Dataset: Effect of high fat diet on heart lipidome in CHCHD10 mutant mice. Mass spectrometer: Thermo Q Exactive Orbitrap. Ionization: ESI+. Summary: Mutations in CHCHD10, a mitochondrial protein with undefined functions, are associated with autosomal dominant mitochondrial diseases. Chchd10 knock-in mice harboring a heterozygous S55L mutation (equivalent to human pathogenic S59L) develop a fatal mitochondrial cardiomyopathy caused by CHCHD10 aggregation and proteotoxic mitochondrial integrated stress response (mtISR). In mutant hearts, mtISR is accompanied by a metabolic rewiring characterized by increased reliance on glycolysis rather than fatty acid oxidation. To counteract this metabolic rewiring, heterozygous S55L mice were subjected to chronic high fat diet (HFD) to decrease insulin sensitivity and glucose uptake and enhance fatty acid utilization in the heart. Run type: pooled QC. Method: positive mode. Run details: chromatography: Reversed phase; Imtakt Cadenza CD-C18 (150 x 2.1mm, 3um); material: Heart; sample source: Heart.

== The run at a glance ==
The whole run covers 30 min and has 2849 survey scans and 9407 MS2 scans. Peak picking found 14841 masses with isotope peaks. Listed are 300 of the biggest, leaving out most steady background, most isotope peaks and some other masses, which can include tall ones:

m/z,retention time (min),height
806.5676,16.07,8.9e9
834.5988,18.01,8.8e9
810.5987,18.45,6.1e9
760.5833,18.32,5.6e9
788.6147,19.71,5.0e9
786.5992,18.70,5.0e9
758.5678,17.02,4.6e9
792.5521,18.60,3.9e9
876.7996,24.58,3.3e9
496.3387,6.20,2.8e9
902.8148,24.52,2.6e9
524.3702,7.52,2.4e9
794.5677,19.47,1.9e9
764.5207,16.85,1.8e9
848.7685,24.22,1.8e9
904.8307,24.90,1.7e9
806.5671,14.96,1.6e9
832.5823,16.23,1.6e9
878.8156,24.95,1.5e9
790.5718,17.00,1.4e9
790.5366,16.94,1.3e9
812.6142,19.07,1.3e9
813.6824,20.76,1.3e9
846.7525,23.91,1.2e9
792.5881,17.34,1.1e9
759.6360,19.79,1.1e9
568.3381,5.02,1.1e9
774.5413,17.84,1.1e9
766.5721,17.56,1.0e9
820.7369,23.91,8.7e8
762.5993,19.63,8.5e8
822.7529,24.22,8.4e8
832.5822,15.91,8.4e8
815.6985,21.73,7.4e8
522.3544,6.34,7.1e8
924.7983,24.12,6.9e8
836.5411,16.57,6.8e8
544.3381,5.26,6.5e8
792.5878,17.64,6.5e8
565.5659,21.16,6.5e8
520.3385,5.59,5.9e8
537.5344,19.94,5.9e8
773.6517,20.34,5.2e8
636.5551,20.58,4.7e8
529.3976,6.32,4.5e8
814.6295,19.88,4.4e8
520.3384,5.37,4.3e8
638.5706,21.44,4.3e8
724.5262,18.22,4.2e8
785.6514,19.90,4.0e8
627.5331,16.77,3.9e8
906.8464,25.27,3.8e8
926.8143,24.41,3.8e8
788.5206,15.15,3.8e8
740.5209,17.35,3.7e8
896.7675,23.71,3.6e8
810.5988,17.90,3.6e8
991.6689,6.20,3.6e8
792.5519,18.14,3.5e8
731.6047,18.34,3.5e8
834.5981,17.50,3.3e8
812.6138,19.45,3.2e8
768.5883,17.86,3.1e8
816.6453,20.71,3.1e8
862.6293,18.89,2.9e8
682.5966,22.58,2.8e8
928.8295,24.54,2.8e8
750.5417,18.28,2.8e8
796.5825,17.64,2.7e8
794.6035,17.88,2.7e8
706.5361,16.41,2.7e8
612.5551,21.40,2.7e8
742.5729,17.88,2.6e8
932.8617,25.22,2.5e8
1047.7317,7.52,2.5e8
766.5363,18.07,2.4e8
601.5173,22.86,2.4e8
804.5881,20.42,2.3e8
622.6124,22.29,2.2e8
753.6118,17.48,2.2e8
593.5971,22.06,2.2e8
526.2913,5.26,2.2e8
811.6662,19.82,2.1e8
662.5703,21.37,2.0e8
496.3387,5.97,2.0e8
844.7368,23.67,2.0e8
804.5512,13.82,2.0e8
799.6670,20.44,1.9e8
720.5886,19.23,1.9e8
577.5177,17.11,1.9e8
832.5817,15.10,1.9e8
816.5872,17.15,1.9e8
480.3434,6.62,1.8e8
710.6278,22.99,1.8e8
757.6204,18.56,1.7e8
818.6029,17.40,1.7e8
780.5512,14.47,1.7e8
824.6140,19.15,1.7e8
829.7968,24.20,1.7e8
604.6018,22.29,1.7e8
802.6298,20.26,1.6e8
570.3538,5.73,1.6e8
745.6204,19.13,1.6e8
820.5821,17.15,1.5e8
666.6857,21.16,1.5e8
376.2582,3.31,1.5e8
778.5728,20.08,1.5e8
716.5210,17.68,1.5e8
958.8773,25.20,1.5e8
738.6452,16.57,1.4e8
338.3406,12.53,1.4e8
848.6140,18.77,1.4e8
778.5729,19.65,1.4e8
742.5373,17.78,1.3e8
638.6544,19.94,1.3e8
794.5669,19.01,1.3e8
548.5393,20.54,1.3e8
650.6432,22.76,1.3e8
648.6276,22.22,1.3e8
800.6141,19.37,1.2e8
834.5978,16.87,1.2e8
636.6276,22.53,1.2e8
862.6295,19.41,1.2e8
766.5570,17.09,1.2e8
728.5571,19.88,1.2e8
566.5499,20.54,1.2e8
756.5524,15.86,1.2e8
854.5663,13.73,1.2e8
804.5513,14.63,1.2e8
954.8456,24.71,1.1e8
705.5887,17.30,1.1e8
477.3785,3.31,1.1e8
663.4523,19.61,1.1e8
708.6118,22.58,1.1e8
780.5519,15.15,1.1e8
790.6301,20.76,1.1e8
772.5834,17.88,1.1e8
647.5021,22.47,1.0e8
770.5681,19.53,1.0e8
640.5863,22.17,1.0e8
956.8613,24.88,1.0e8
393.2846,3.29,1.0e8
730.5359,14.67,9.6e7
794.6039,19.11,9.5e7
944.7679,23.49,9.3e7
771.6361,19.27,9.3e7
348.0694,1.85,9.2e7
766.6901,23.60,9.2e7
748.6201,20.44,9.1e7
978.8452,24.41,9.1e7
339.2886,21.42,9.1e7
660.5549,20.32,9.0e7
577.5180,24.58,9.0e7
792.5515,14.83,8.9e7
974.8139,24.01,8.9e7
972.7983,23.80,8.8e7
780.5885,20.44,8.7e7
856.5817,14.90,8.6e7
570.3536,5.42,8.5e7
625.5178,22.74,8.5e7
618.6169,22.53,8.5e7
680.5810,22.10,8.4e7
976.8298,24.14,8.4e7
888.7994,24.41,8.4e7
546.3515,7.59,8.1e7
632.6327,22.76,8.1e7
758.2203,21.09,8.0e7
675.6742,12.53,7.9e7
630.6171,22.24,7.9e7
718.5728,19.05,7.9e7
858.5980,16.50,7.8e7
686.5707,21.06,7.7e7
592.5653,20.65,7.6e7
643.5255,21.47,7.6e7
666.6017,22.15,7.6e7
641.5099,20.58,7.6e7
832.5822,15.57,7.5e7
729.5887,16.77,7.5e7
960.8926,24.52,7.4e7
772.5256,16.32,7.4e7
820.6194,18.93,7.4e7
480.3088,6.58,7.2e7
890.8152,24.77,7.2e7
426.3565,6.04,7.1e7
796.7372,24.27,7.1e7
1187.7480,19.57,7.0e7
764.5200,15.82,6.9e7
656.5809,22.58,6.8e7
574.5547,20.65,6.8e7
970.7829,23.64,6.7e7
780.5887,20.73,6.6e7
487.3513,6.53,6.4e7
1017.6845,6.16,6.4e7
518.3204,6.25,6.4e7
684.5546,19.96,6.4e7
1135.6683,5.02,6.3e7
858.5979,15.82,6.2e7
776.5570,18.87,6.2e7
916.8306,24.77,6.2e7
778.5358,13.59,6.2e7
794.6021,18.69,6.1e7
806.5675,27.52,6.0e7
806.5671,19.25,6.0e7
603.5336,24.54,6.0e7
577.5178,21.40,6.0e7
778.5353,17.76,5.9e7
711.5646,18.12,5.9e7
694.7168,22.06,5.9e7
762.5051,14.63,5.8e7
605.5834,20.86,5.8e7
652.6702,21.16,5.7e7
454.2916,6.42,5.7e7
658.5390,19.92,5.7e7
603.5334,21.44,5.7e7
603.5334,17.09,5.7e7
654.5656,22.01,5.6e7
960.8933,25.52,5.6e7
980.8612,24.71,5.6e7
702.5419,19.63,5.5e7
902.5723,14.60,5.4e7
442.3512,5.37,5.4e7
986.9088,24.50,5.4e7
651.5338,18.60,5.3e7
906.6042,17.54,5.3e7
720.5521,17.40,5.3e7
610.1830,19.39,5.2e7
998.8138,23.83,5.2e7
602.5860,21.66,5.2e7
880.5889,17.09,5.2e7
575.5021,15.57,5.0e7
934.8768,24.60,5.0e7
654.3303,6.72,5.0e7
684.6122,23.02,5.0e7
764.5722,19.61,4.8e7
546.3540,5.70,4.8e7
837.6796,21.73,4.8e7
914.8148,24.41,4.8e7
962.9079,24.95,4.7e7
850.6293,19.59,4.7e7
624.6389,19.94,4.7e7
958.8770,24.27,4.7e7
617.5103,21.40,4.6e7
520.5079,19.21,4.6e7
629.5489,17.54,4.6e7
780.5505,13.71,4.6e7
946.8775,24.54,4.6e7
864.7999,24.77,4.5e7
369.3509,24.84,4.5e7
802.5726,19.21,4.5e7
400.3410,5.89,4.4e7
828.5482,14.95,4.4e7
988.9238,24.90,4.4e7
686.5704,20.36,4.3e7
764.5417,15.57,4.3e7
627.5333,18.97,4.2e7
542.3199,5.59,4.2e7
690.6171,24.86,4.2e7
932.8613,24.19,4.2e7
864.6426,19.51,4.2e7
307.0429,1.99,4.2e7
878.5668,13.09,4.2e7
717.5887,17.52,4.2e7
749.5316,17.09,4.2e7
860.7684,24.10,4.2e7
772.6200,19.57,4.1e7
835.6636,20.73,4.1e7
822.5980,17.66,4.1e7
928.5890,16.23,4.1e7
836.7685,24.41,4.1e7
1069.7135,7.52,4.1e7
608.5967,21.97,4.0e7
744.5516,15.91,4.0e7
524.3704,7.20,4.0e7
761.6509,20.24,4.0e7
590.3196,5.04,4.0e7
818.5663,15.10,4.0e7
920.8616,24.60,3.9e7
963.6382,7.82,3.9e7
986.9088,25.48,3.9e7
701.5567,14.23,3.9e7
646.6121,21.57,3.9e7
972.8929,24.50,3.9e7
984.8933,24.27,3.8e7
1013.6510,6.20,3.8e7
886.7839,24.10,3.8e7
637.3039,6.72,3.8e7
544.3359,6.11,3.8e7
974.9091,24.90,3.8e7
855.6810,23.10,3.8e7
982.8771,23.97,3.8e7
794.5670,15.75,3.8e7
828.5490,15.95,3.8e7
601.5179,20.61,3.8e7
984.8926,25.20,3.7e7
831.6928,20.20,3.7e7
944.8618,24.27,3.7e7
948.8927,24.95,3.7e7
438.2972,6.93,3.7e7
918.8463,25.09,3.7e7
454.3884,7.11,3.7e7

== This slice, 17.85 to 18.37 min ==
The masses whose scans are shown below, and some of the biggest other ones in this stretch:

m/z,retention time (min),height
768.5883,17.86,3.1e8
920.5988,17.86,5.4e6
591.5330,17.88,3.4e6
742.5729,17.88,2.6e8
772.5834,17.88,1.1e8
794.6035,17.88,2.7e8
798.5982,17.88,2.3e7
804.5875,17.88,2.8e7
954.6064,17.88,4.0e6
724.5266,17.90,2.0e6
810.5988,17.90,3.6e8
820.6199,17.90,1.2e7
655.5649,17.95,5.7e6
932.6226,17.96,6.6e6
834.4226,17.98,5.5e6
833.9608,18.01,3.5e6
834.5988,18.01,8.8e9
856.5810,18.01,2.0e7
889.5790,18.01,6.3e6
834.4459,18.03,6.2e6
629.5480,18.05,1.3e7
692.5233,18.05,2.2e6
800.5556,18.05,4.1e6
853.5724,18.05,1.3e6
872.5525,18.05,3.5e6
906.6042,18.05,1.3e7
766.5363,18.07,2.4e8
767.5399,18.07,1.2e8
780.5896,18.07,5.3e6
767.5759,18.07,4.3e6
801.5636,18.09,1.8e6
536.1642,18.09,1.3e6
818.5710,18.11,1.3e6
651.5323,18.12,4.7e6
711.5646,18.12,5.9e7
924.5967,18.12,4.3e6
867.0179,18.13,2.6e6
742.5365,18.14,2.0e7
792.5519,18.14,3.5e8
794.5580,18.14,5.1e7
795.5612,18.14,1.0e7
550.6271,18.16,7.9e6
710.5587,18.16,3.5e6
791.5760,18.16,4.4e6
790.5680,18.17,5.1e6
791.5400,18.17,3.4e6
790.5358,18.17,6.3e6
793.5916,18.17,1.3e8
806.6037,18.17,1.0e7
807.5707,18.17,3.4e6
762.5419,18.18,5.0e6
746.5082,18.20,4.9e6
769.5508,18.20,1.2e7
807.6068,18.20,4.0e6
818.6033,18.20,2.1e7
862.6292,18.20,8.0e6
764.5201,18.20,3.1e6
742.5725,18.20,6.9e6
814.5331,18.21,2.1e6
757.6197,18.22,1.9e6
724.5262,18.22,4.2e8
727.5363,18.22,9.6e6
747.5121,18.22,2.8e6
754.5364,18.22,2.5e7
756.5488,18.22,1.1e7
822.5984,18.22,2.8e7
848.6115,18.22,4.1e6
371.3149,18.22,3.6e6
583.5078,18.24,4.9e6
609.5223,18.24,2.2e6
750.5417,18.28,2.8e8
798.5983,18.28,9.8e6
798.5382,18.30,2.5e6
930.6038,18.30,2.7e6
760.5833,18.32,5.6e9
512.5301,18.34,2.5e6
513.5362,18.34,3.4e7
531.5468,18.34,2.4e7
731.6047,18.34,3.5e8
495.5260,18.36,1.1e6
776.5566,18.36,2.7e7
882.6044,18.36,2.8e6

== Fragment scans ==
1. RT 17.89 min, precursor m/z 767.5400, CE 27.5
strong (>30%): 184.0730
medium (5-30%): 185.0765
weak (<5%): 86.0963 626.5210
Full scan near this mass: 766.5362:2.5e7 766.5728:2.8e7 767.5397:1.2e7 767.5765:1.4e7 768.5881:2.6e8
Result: The ion is C43H77NO8P+. Estimated probability 0.93. Likely class: Glycerophospholipids. The selected precursor is its M+1 isotope peak. The spectrum may be mixed.

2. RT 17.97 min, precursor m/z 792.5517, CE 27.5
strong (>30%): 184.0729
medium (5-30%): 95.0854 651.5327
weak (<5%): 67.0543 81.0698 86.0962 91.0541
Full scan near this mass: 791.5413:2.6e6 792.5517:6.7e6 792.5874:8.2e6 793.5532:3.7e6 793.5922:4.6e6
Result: Tentative composition C45H79NO8P+. Estimated probability 0.85. The spectrum may be mixed.
Peaks: 81.0698 C6H9+; 95.0854 C7H11+; 651.5327 C43H71O4+

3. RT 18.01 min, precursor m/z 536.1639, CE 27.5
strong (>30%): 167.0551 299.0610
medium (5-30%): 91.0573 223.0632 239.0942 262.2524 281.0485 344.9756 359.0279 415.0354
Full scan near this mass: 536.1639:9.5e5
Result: Reads as siloxane background ion. Estimated probability 0.95.

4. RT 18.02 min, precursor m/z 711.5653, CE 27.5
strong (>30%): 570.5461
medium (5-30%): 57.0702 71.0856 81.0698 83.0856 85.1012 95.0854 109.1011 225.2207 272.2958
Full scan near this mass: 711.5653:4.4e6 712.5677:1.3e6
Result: Mass differences fit C2H8NO4P to 570.5461. Low-mass fragments fit 109.1011 C8H13+, 95.0854 C7H11+, 85.1012 C6H13+, 83.0856 C6H11+, 81.0698 C6H9+, 71.0856 C5H11+, 57.0702 C4H9+. Tentative formulas, best first: C44H75N2O5+ 0.09.

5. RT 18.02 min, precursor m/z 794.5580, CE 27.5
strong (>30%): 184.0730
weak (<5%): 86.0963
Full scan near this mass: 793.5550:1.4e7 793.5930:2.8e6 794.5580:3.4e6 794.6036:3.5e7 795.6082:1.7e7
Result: Tentative composition C45H79NO8P+. The spectrum may be mixed.

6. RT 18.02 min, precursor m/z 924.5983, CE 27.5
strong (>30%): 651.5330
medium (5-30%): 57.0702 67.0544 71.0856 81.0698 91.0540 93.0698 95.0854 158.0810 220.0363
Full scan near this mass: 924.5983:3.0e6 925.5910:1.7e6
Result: Tentative composition C50H87NO12P+. Estimated probability 0.58.
Peaks: 57.0702 C4H9+; 67.0544 C5H7+; 71.0856 C5H11+; 81.0698 C6H9+; 91.0540 C7H7+; 93.0698 C7H9+; 95.0854 C7H11+; 158.0810 C7H12NO3+; 220.0363 C7H11NO5P+

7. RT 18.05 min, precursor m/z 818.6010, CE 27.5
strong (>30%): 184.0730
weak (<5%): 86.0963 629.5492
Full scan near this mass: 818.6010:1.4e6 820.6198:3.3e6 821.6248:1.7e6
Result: Likely formula C48H84NO7P ([M+H]+, ion C48H85NO7P+). Estimated probability 0.87.
Peaks: 86.0963 C5H12N+

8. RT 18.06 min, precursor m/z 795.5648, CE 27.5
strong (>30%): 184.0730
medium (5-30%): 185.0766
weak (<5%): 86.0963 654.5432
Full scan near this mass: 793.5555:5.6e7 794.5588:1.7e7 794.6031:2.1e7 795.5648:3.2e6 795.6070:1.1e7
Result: Tentative composition C44H80N2O8P+. The spectrum may be mixed.

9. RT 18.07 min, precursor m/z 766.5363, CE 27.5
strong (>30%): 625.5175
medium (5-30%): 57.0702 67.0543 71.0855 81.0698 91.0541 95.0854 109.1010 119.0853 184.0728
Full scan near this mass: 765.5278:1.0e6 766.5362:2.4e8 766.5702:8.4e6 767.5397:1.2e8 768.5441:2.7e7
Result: The ion is C43H77NO8P+. Estimated probability 0.99. Likely class: Glycerophospholipids.
Peaks: 57.0702 C4H9+; 67.0543 C5H7+; 71.0855 C5H11+; 81.0698 C6H9+; 91.0541 C7H7+; 95.0854 C7H11+; 109.1010 C8H13+; 119.0853 C9H11+; 625.5175 C41H69O4+

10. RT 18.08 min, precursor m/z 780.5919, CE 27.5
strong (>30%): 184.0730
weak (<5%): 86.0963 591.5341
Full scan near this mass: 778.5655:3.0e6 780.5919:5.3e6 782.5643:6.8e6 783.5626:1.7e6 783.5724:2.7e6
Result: The ion is C45H83NO7P+. A better scan would help confirm this. Estimated probability 0.93.
Peaks: 86.0963 C5H12N+; 591.5341 C38H71O4+

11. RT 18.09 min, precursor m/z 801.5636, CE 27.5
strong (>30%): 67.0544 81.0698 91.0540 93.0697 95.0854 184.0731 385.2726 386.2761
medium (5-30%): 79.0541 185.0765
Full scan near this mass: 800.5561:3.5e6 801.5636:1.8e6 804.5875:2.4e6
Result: Low-mass fragments fit 95.0854 C7H11+, 93.0697 C7H9+, 91.0540 C7H7+, 81.0698 C6H9+, 79.0541 C6H7+, 67.0544 C5H7+.

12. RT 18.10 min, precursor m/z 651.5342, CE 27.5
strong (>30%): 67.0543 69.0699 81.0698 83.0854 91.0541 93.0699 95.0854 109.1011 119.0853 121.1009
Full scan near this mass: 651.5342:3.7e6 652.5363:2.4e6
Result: The ion is C43H71O4+. Estimated probability 0.90.
Peaks: 67.0543 C5H7+; 69.0699 C5H9+; 81.0698 C6H9+; 83.0854 C6H11+; 91.0541 C7H7+; 93.0699 C7H9+; 95.0854 C7H11+; 109.1011 C8H13+; 119.0853 C9H11+; 121.1009 C9H13+

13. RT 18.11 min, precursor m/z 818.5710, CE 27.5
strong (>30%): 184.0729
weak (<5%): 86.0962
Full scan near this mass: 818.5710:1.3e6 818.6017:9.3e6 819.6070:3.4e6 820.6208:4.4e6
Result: Likely formula C47H80NO8P ([M+H]+, ion C47H81NO8P+). Estimated probability 0.94.
Peaks: 86.0962 C5H12N+

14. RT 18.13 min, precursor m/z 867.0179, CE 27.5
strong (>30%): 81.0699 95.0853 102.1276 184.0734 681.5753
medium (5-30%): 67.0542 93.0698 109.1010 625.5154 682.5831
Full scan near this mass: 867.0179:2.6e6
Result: Low-mass fragments fit 109.1010 C8H13+, 102.1276 C6H16N+, 95.0853 C7H11+, 93.0698 C7H9+, 81.0699 C6H9+, 67.0542 C5H7+.

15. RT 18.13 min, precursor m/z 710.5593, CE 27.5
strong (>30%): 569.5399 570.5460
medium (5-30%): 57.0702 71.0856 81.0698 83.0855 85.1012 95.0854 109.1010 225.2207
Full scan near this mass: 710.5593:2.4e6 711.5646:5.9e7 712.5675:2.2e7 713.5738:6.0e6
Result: Mass differences fit C2H8NO4P to 569.5399. Low-mass fragments fit 109.1010 C8H13+, 95.0854 C7H11+, 85.1012 C6H13+, 83.0855 C6H11+, 81.0698 C6H9+, 71.0856 C5H11+, 57.0702 C4H9+.

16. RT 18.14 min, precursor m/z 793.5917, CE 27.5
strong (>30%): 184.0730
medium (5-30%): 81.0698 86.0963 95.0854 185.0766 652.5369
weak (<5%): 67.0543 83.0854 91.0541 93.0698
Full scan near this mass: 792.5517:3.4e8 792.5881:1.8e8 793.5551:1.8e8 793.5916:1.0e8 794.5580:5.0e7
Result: Likely the lipid PC O-38:6 (C46H82NO7P, [M+H]+). The selected precursor is its M+1 isotope peak. Estimated probability 0.83. The spectrum may be mixed.

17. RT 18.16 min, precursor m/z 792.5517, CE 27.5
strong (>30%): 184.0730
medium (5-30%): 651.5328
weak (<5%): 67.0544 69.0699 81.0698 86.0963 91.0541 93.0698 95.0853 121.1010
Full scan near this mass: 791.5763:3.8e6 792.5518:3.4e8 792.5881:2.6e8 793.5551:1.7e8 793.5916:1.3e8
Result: Tentative composition C45H79NO8P+. Estimated probability 0.85.
Peaks: 81.0698 C6H9+; 86.0963 C5H12N+; 95.0853 C7H11+; 651.5328 C43H71O4+

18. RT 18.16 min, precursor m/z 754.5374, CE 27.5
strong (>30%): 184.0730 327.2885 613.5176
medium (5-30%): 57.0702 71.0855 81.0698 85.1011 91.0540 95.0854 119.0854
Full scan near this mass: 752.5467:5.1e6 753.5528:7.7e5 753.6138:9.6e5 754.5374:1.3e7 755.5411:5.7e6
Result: The ion is C42H77NO8P+. Estimated probability 1.00.
Peaks: 57.0702 C4H9+; 71.0855 C5H11+; 81.0698 C6H9+; 85.1011 C6H13+; 91.0540 C7H7+; 95.0854 C7H11+; 119.0854 C9H11+; 327.2885 C20H39O3+; 613.5176 C40H69O4+

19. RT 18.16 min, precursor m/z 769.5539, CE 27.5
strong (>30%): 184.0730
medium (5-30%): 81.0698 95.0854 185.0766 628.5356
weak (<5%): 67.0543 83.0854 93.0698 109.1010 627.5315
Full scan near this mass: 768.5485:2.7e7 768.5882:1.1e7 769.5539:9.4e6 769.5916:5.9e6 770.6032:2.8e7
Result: Mass differences fit C2H8NO4P to 628.5356. Low-mass fragments fit 95.0854 C7H11+, 81.0698 C6H9+.

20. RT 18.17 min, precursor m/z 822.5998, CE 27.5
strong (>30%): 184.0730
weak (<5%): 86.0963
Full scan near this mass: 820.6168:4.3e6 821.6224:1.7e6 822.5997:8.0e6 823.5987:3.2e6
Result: The ion is C47H85NO8P+. Estimated probability 0.99.

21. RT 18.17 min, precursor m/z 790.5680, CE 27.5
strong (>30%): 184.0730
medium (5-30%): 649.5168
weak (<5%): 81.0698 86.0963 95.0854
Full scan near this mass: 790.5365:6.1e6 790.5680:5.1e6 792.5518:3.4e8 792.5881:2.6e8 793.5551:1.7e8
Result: Tentative composition C44H82NNaO7P+. This ion alone may not settle the call. Estimated probability 0.82. The spectrum may be mixed.
Peaks: 86.0963 C5H12N+

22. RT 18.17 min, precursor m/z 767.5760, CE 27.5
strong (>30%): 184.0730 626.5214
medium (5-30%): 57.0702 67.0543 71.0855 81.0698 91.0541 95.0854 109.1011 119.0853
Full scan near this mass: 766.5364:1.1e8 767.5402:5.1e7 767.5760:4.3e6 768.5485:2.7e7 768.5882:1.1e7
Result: Tentative composition C44H81NO7P+. The selected precursor is its M+1 isotope peak. Estimated probability 0.88. The spectrum may be mixed.

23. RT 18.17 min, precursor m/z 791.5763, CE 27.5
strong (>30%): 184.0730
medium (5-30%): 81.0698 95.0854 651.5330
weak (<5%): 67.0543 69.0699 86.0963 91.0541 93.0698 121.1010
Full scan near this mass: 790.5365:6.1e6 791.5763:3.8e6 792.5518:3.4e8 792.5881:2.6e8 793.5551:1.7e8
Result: Likely the lipid PC O-38:7 (C46H80NO7P, [M+H]+). The selected precursor is its M+1 isotope peak. Estimated probability 0.77.

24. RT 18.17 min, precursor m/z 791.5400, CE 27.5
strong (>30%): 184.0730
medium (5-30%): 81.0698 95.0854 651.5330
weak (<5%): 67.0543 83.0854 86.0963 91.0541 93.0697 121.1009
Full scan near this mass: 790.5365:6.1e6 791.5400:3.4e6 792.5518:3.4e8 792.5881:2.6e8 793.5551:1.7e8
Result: Tentative composition C45H77NO8P+. The spectrum may be mixed.

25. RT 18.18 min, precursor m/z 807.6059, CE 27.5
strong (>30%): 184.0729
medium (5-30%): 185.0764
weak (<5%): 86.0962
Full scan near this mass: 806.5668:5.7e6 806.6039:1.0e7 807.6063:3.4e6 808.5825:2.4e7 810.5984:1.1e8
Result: Tentative composition C47H85NO7P+.

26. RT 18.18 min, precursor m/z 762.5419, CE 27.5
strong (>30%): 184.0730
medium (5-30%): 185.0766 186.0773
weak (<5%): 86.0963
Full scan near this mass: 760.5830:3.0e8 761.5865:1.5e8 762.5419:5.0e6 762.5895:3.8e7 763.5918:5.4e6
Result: Tentative composition C44H77NO7P+. Estimated probability 0.78. The spectrum may be mixed.

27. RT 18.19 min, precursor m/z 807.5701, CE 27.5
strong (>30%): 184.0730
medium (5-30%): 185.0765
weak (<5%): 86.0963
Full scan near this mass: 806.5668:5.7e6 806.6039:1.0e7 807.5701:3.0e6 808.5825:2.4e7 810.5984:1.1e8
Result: Likely the lipid PC 38:6 (C46H80NO8P, [M+H]+). The selected precursor is its M+1 isotope peak. Estimated probability 0.82. The spectrum may be mixed.

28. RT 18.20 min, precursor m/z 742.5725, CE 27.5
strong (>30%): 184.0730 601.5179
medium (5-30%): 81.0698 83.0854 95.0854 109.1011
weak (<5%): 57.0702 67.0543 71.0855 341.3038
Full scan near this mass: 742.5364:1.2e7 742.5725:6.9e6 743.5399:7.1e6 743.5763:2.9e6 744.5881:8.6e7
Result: Likely formula C42H80NO7P ([M+H]+, ion C42H81NO7P+). Estimated probability 0.84. The spectrum may be mixed.
Peaks: 67.0543 C5H7+; 71.0855 C5H11+; 81.0698 C6H9+; 83.0854 C6H11+; 95.0854 C7H11+; 109.1011 C8H13+; 341.3038 C21H41O3+; 601.5179 C39H69O4+

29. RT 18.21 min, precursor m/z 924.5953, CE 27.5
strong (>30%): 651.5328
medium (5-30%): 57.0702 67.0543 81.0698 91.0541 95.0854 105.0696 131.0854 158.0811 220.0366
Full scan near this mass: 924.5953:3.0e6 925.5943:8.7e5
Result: Tentative composition C50H87NO12P+. Estimated probability 0.58.
Peaks: 57.0702 C4H9+; 67.0543 C5H7+; 81.0698 C6H9+; 91.0541 C7H7+; 95.0854 C7H11+; 105.0696 C8H9+; 131.0854 C10H11+; 158.0811 C7H12NO3+; 220.0366 C7H11NO5P+

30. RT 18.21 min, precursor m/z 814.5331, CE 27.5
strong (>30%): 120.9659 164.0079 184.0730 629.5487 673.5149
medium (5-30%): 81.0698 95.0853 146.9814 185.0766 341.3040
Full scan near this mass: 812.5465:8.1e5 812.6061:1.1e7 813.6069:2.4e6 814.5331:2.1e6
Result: Tentative composition C45H78NNaO8P+. This ion alone may not settle the call. Estimated probability 0.81.
Peaks: 81.0698 C6H9+; 95.0853 C7H11+; 146.9814 C2H5NaO4P+; 164.0079 C2H8NNaO4P+; 341.3040 C21H41O3+; 673.5149 C43H70NaO4+

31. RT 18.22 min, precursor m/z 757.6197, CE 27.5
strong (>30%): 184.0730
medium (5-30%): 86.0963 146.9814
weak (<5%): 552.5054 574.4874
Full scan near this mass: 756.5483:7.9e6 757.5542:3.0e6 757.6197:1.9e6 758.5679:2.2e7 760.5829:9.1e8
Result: Likely formula C43H85N2O6P ([M+H]+, ion C43H86N2O6P+). Estimated probability 0.87. The spectrum may be mixed.
Peaks: 86.0963 C5H12N+

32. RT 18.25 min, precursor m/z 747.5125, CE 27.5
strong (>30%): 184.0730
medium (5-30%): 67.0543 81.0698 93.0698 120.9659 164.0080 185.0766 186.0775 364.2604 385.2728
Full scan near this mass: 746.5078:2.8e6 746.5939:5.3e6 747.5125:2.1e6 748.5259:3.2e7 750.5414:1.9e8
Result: Low-mass fragments fit 93.0698 C7H9+, 81.0698 C6H9+, 67.0543 C5H7+.

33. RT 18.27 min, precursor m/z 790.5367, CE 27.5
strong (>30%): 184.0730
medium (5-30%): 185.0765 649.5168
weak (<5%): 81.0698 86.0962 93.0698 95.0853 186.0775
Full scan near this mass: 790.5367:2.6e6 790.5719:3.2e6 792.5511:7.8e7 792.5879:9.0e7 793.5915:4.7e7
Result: The ion is C45H77NO8P+. Estimated probability 1.00.
Peaks: 86.0962 C5H12N+

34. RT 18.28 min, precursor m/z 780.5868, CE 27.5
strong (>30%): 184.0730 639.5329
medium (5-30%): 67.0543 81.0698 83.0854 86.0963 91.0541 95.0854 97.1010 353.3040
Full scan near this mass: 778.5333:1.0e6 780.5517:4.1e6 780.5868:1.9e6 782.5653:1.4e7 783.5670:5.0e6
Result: Tentative composition C45H83NO7P+. This ion alone may not settle the call. Estimated probability 0.51. The spectrum may be mixed.
Peaks: 67.0543 C5H7+; 81.0698 C6H9+; 83.0854 C6H11+; 86.0963 C5H12N+; 91.0541 C7H7+; 95.0854 C7H11+; 97.1010 C7H13+; 353.3040 C22H41O3+

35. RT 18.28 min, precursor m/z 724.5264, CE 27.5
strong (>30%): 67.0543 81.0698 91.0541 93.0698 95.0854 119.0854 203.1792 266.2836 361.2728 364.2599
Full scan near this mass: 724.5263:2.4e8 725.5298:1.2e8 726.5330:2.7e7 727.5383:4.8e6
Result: The ion is C41H75NO7P+. Estimated probability 1.00.
Peaks: 67.0543 C5H7+; 81.0698 C6H9+; 91.0541 C7H7+; 93.0698 C7H9+; 95.0854 C7H11+; 119.0854 C9H11+; 203.1792 C15H23+; 266.2836 C18H36N+; 361.2728 C23H37O3+; 364.2599 C18H39NO4P+

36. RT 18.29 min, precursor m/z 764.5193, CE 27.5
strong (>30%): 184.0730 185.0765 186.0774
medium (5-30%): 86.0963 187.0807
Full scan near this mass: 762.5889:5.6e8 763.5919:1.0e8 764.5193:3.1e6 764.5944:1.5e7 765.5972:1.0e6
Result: Tentative composition C43H75NO8P+. The spectrum may be mixed.
Peaks: 86.0963 C5H12N+

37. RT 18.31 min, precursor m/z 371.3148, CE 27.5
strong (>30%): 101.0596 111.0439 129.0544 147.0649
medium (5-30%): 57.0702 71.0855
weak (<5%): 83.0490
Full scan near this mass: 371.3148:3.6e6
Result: [M+H]+ of Di(2-ethylhexyl) adipate (C22H42O4); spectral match. CCCCC(CC)COC(=O)CCCCC(=O)OCC(CC)CCCC.
Peaks: 57.0702 C4H9+ (piece *CCCC); 71.0855 C5H11+; 101.0596 C5H9O2+; 111.0439 C6H7O2+; 129.0544 C6H9O3+; 147.0649 C6H11O4+

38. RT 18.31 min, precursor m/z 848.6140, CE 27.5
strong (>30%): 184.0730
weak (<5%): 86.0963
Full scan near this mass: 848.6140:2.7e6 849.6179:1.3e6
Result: The ion is C49H87NO8P+. Estimated probability 0.99.
Peaks: 86.0963 C5H12N+

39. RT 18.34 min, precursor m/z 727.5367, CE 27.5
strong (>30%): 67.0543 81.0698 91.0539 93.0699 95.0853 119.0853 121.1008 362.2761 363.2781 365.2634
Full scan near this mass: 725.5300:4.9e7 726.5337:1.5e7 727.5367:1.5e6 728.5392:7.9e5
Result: Low-mass fragments fit 121.1008 C9H13+, 119.0853 C9H11+, 95.0853 C7H11+, 93.0699 C7H9+, 91.0539 C7H7+, 81.0698 C6H9+, 67.0543 C5H7+. Tentative formulas, best first: C40H76N2O7P+ 0.29.

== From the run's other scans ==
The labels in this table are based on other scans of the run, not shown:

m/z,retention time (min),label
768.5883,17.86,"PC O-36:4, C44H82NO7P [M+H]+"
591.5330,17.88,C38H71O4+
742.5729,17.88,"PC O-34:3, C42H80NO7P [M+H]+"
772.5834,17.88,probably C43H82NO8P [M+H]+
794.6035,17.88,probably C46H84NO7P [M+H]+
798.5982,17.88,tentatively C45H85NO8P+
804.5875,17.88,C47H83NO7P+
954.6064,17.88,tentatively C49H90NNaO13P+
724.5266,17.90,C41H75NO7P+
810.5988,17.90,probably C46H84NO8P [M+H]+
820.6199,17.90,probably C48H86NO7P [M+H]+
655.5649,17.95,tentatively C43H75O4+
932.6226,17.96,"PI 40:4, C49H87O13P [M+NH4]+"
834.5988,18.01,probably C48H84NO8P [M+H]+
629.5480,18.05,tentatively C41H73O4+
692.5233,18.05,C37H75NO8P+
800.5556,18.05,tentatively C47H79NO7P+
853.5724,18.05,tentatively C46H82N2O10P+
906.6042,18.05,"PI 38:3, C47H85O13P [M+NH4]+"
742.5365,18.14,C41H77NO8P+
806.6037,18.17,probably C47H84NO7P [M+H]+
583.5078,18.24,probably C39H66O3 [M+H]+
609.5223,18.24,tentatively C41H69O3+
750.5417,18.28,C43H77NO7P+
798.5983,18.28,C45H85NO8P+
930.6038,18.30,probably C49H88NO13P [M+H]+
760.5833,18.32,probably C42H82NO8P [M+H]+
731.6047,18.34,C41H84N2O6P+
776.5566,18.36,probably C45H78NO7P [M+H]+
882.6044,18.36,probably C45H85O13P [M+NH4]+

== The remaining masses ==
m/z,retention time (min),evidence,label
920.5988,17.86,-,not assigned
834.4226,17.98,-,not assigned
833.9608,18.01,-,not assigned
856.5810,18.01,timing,probably [M+Na]+ of the molecule that gives 834.5988 (C48H84NO8P)
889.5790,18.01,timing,probably [M+H]+ of the molecule that gives 906.6042 (PI 38:3)
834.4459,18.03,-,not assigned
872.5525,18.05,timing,probably [M+K]+ of the molecule that gives 834.5988 (C48H84NO8P)
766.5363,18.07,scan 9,C43H77NO8P+
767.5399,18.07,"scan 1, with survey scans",probably an isotope peak of 766.5363
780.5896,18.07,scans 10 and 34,probably C45H83NO7P+
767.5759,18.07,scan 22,perhaps an isotope peak of C44H81NO7P+
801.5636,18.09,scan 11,not assigned
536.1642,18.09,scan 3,probably a siloxane background ion
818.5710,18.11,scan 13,probably C47H80NO8P [M+H]+
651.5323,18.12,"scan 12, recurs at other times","C43H71O4+ (perhaps background, or a peak's tail)"
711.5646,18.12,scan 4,not assigned
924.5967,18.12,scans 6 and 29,tentatively C50H87NO12P+
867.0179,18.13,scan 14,not assigned
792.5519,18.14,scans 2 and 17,tentatively C45H79NO8P+ (the spectrum may be mixed)
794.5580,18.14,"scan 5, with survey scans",probably an isotope peak of 792.5519
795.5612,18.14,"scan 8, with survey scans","probably an isotope peak of 792.5519, and not the ion that its scan alone suggests"
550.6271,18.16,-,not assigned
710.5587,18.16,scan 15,not assigned
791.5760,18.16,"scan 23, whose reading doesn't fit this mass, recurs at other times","not assigned (perhaps background, or a peak's tail)"
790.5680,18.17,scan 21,tentatively C44H82NNaO7P+ (the spectrum may be mixed)
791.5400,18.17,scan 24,perhaps an isotope peak of C45H77NO8P+
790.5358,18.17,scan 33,C45H77NO8P+
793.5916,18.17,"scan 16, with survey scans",probably an isotope peak of 792.5880
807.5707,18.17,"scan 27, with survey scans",probably an isotope peak of 806.5661
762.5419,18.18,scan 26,tentatively C44H77NO7P+ (the spectrum may be mixed)
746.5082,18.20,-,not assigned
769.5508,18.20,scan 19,not assigned
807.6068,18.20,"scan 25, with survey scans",probably an isotope peak of 806.6037
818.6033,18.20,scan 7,probably C48H84NO7P [M+H]+
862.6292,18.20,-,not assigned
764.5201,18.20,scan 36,tentatively C43H75NO8P+ (the spectrum may be mixed)
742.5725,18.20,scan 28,probably C42H80NO7P [M+H]+ (the spectrum may be mixed)
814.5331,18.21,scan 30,tentatively C45H78NNaO8P+
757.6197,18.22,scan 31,probably C43H85N2O6P [M+H]+ (the spectrum may be mixed)
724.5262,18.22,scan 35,C41H75NO7P+
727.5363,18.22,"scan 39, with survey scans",probably an isotope peak of 724.5262
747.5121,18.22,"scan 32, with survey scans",probably an isotope peak of 746.5082
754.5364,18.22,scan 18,C42H77NO8P+
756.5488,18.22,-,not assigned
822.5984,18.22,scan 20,C47H85NO8P+
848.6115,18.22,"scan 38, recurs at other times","C49H87NO8P+ (perhaps background, or a peak's tail)"
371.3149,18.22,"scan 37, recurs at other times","putatively Di(2-ethylhexyl) adipate, C22H42O4 [M+H]+, usually a lab contaminant (perhaps background, or a peak's tail)"
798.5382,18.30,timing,probably [M+K]+ of the molecule that gives 760.5833 (C42H82NO8P)
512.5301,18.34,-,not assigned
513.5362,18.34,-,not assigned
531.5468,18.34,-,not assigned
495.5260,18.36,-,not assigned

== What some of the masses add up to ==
- At 18.01 min, 3 masses probably come from one molecule, C48H84NO8P: 834.5988 [M+H]+, 856.5810 [M+Na]+ and 872.5525 [M+K]+.
- At 18.05 min, 2 masses probably come from one molecule, PI 38:3 (C47H85O13P): 906.6042 [M+NH4]+ and 889.5790 [M+H]+.
- At 18.32 min, 2 masses probably come from one molecule, C42H82NO8P: 760.5833 [M+H]+ and 798.5382 [M+K]+.